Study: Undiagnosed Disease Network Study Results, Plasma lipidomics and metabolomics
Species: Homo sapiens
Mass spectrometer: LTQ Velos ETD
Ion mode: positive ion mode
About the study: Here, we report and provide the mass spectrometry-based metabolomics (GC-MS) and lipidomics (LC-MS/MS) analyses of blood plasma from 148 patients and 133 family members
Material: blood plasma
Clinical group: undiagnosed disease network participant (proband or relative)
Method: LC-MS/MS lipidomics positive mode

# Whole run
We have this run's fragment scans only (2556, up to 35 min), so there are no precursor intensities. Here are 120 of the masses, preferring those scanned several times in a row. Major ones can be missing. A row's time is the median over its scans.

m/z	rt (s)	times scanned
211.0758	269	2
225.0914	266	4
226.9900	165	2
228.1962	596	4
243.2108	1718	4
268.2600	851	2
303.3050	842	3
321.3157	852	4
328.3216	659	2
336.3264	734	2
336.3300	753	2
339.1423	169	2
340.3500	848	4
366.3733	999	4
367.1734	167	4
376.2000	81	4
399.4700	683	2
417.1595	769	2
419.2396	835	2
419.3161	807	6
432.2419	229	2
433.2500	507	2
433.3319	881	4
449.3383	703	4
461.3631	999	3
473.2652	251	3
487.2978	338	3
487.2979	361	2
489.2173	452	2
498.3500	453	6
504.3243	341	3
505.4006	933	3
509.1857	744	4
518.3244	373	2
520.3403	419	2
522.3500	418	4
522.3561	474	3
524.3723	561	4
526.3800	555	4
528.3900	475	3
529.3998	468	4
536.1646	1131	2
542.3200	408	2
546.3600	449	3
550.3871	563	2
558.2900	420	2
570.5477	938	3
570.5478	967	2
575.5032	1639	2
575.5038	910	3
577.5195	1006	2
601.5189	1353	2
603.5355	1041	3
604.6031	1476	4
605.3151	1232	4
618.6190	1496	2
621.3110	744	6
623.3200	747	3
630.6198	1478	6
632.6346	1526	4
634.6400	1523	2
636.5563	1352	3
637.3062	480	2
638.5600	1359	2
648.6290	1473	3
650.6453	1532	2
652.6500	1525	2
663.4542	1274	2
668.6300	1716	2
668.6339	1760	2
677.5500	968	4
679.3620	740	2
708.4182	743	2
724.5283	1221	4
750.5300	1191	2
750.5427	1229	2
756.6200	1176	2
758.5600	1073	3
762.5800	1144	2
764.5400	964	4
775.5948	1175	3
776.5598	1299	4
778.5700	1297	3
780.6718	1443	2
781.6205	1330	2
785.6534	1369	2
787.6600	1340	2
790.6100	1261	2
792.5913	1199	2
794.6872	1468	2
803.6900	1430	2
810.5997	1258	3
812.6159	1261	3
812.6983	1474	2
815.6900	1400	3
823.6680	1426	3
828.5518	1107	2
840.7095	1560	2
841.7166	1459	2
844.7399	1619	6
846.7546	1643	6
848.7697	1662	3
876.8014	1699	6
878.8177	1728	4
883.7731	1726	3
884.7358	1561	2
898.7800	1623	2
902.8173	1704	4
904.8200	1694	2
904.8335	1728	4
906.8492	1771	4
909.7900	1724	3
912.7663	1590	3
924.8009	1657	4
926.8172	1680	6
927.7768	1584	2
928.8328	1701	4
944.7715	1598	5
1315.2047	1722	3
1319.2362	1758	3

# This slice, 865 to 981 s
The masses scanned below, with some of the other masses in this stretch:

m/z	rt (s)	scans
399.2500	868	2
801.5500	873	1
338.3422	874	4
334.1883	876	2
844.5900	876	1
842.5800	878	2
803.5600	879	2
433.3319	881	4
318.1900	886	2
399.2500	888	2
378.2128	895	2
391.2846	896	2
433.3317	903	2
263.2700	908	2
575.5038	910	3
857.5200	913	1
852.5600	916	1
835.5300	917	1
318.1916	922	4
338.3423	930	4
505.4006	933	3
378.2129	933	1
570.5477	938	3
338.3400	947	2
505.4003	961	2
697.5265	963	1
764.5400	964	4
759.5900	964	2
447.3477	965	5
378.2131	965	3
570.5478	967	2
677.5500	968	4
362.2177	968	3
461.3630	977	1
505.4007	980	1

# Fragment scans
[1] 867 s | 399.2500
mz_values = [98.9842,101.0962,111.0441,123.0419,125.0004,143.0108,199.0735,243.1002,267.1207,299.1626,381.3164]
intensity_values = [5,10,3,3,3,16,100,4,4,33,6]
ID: Level 3: C18H39O7P | [M+H]+ | Tri(butoxyethyl)phosphate or isomer | CCCCOCCOP(=O)(OCCOCCCC)OCCOCCCC.
Fragment ions:
98.9842 H4O4P+
101.0962 C6H13O+
125.0004 C2H6O4P+
143.0108 C2H8O5P+
199.0735 C6H16O5P+
243.1002 C8H20O6P+ loss of C10H20O
299.1626 C12H28O6P+ loss of C6H12O

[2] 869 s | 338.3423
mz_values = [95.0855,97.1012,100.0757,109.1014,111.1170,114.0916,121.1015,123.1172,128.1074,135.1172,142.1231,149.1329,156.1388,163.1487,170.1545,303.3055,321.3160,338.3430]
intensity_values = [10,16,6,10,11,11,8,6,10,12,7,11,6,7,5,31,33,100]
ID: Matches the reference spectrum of FA 22:1 amide: C22H43NO, ion [M+H]+. The chain is known only by its carbons and double bonds.
Fragment ions:
97.1012 C7H13+
109.1014 C8H13+
111.1170 C8H15+
114.0916 C6H12NO+
121.1015 C9H13+
123.1172 C9H15+
128.1074 C7H14NO+
135.1172 C10H15+
142.1231 C8H16NO+ loss of C14H28
149.1329 C11H17+
156.1388 C9H18NO+ loss of C13H26
163.1487 C12H19+
170.1545 C10H20NO+ loss of C12H24
303.3055 C22H39+ loss of H2O + NH3
321.3160 C22H41O+ loss of NH3
338.3430 C22H44NO+ (precursor)

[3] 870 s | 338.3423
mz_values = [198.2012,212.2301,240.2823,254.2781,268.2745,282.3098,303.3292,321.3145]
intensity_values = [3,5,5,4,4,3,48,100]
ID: The ion is C22H44NO+.
Fragment ions:
321.3145 C22H41O+ loss of NH3

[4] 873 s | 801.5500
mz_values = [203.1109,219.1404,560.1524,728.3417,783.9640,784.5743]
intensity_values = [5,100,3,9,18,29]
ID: Best ion formula, uncertain: C48H73N4O6+. This scan alone may not settle the call. Some main peaks are unassigned, so the spectrum may be mixed.

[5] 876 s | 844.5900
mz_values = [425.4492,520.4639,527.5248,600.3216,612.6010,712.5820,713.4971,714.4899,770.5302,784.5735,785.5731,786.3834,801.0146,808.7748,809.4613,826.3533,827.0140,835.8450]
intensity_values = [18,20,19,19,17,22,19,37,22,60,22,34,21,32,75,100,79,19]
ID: Best ion formula, uncertain: C49H83NO8P+. This scan alone may not settle the call.

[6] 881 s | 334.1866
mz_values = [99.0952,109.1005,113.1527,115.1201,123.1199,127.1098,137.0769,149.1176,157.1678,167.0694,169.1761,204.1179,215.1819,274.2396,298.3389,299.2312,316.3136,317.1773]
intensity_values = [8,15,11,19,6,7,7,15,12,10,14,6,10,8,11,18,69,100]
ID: Low-mass fragments fit 149.1176 C7H17O3+, 109.1005 C8H13+.

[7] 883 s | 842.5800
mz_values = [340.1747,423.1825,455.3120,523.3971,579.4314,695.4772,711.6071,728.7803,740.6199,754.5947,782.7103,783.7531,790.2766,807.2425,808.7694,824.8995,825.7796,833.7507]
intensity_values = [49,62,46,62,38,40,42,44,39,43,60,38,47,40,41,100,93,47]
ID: Best ion formula, uncertain: C50H76N5O6+. Another ion of the same compound would help confirm this.

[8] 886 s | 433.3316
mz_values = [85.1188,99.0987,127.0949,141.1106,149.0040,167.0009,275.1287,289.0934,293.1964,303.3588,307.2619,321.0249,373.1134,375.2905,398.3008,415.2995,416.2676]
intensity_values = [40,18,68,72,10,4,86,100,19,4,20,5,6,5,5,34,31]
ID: Best ion formula, uncertain: C27H45O4+. This scan alone may not settle the call. Some main peaks are unassigned, so the spectrum may be mixed.

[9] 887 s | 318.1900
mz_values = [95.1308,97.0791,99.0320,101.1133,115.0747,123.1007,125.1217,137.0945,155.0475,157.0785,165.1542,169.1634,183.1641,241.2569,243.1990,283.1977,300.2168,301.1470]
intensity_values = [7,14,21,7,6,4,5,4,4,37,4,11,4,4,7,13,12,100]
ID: The ion is C15H28NO6+. This scan alone may not settle the call. Some main peaks are unassigned, so the spectrum may be mixed.

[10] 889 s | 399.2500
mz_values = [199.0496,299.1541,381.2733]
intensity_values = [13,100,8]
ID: The ion is C18H40O7P+. This scan alone may not settle the call. Some main peaks are unassigned, so the spectrum may be mixed.

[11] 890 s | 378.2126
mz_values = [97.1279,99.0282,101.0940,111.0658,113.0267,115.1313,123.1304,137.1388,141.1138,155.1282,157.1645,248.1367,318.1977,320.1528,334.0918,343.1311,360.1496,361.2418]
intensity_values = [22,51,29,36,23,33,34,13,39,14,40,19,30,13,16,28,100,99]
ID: Low-mass fragments fit 111.0658 C4H7N4+.

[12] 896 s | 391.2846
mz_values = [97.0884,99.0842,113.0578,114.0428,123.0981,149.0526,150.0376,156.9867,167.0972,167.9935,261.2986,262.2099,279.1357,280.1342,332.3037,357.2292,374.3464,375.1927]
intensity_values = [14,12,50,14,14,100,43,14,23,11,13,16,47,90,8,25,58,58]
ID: Best ion formula, uncertain: C24H39O4+. Some main peaks are unassigned, so the spectrum may be mixed.

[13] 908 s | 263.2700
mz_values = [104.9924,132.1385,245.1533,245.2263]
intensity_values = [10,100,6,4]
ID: Best ion formula, uncertain: C14H35N2O2+.
Fragment ions:
132.1385 C7H18NO+ loss of C7H17NO

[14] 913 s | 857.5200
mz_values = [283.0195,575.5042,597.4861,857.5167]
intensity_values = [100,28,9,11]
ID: C43H79NaO13P+; most likely C43H79O13P as [M+Na]+. No structure assigned. Class: Glycerophospholipids.
Fragment ions:
283.0195 C6H13NaO9P+
857.5167 C43H79NaO13P+ (precursor)

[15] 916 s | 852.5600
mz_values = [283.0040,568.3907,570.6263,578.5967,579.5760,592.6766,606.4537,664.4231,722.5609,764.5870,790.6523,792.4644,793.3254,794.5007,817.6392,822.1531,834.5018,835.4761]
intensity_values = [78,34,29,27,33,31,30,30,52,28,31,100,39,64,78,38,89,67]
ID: Comes out with scan 14, and together they fit one molecule, C43H79O13P, as [M+Na]+ there and [M+NH4]+ here. The ion is then C43H83NO13P+.

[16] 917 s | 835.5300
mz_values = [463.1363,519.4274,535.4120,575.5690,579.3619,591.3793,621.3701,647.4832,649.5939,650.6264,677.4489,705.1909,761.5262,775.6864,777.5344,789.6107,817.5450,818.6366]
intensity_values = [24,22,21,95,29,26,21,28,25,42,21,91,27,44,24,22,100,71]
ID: Best ion formula, uncertain: C43H80O13P+. This scan alone may not settle the call.

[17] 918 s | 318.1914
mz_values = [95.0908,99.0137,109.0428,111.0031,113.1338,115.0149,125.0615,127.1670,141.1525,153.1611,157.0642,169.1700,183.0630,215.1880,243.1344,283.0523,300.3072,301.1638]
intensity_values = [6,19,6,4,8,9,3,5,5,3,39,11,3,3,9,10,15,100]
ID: C15H28NO6+; most likely C15H24O6 as [M+NH4]+. No structure assigned. This scan alone may not settle the call.
Fragment ions:
157.0642 C11H9O+
301.1638 C15H25O6+ loss of NH3
Candidates for C15H24O6 [M+NH4]+, with the chance of each:
CC=COC1C(C2COC(C)(C)O2)OC2OC(C)(C)OC21 0.10
none of these 0.90

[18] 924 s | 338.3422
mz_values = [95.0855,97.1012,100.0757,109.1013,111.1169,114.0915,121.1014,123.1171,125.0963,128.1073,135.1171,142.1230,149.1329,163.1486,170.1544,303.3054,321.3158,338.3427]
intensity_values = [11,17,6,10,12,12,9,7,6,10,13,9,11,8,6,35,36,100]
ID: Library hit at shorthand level: FA 22:1 amide | C22H43NO | [M+H]+. Double-bond position and branching are not determined.
Fragment ions:
97.1012 C7H13+
109.1013 C8H13+
111.1169 C8H15+
114.0915 C6H12NO+
121.1014 C9H13+
123.1171 C9H15+
128.1073 C7H14NO+
135.1171 C10H15+
142.1230 C8H16NO+ loss of C14H28
149.1329 C11H17+
163.1486 C12H19+
170.1544 C10H20NO+ loss of C12H24
303.3054 C22H39+ loss of H2O + NH3
321.3158 C22H41O+ loss of NH3
338.3427 C22H44NO+ (precursor)

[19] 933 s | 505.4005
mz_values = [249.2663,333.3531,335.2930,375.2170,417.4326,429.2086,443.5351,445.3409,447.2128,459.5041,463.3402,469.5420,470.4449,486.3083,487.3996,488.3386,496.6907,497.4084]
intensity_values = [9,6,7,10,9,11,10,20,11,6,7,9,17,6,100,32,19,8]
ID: Best ion formula, uncertain: C30H53N2O4+. This scan alone may not settle the call.

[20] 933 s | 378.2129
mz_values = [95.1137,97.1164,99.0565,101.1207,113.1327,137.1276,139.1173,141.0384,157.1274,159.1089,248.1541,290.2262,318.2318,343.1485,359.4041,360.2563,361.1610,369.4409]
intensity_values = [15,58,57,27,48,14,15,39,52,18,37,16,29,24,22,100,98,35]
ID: Low-mass fragments fit 113.1327 C8H17+.

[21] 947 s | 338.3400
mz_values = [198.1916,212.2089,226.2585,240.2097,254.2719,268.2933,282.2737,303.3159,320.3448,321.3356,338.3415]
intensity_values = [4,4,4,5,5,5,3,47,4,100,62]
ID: The ion is C22H44NO+. This scan alone may not settle the call. Some main peaks are unassigned, so the spectrum may be mixed.

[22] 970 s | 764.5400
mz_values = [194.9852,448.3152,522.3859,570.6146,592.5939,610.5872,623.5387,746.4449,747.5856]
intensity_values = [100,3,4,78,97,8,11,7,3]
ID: Best ion formula, uncertain: C40H79NO10P+. This scan alone may not settle the call.
Fragment ions:
623.5387 C35H76O6P+ loss of C5H3NO4

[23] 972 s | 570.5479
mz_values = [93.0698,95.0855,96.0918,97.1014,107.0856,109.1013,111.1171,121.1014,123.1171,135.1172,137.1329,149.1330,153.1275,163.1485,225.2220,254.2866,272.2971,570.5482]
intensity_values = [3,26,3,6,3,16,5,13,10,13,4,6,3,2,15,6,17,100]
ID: Low-mass fragments fit 163.1485 C12H19+, 149.1330 C11H17+, 137.1329 C10H17+, 135.1172 C10H15+, 123.1171 C9H15+, 121.1014 C9H13+, 111.1171 C8H15+, 109.1013 C8H13+, 107.0856 C8H11+, 97.1014 C7H13+, 95.0855 C7H11+, 93.0698 C7H9+.

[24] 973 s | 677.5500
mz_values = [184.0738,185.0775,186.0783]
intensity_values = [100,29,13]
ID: Best ion formula, uncertain: C37H76N2O6P+. The selected precursor is its M+2 isotope peak.

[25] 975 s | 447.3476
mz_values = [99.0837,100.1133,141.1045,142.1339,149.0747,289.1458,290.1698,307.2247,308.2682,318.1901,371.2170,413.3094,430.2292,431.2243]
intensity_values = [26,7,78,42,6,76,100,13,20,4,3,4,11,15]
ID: Best ion formula, uncertain: C28H47O4+. Some main peaks are unassigned, so the spectrum may be mixed.

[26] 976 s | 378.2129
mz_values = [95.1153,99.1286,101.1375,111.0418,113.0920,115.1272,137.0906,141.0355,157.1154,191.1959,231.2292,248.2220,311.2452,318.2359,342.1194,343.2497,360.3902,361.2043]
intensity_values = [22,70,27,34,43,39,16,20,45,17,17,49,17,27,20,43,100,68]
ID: Best ion formula, uncertain: C17H32NO8+. This scan alone may not settle the call.

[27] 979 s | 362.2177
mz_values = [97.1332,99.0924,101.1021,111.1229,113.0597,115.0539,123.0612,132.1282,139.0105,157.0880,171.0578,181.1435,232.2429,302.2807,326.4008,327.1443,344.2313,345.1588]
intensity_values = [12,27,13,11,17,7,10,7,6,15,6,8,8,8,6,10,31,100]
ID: The ion is C17H32NO7+. This scan alone may not settle the call.

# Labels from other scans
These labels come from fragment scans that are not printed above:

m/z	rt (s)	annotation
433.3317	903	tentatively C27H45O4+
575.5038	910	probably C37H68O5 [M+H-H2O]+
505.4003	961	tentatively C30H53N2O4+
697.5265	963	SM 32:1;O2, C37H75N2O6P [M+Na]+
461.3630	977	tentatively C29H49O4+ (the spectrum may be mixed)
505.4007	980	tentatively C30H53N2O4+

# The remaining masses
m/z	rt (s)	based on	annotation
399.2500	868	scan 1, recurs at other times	tentatively Tri(butoxyethyl)phosphate or an isomer, C18H39O7P [M+H]+, usually a lab contaminant (perhaps background, or a peak's tail)
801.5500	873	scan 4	tentatively C48H73N4O6+ (the spectrum may be mixed)
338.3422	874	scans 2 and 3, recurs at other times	putatively FA 22:1 amide, C22H43NO [M+H]+, usually a lab contaminant (perhaps background, or a peak's tail)
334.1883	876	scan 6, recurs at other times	no label (perhaps background, or a peak's tail)
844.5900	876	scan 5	tentatively C49H83NO8P+
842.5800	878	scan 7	tentatively C50H76N5O6+
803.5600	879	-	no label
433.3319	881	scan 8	tentatively C27H45O4+ (the spectrum may be mixed)
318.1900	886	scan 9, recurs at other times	probably C15H28NO6+ (the spectrum may be mixed) (perhaps background, or a peak's tail)
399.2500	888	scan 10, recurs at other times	probably C18H40O7P+ (the spectrum may be mixed) (perhaps background, or a peak's tail)
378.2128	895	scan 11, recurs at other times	no label (perhaps background, or a peak's tail)
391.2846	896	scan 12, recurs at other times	tentatively C24H39O4+ (the spectrum may be mixed) (perhaps background, or a peak's tail)
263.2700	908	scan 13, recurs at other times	tentatively C14H35N2O2+ (perhaps background, or a peak's tail)
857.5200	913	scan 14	probably C43H79O13P [M+Na]+
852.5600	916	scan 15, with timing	probably [M+NH4]+ of the molecule that gives 857.5200 (C43H79O13P)
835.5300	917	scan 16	tentatively C43H80O13P+
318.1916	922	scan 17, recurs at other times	probably C15H24O6 [M+NH4]+ (perhaps background, or a peak's tail)
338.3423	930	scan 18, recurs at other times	putatively FA 22:1 amide, C22H43NO [M+H]+, usually a lab contaminant (perhaps background, or a peak's tail)
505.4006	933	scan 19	tentatively C30H53N2O4+
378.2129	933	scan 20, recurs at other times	no label (perhaps background, or a peak's tail)
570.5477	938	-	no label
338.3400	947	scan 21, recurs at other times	probably C22H44NO+ (the spectrum may be mixed) (perhaps background, or a peak's tail)
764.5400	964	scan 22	tentatively C40H79NO10P+
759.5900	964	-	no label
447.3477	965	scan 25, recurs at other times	tentatively C28H47O4+ (the spectrum may be mixed) (perhaps background, or a peak's tail)
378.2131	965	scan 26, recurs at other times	tentatively C17H32NO8+ (perhaps background, or a peak's tail)
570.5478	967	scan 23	no label
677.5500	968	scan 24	perhaps an isotope peak of C37H76N2O6P+
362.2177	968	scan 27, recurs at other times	probably C17H32NO7+ (perhaps background, or a peak's tail)

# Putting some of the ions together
- At 913 s, 2 masses probably come from one molecule, C43H79O13P: 857.5200 [M+Na]+ and 852.5600 [M+NH4]+.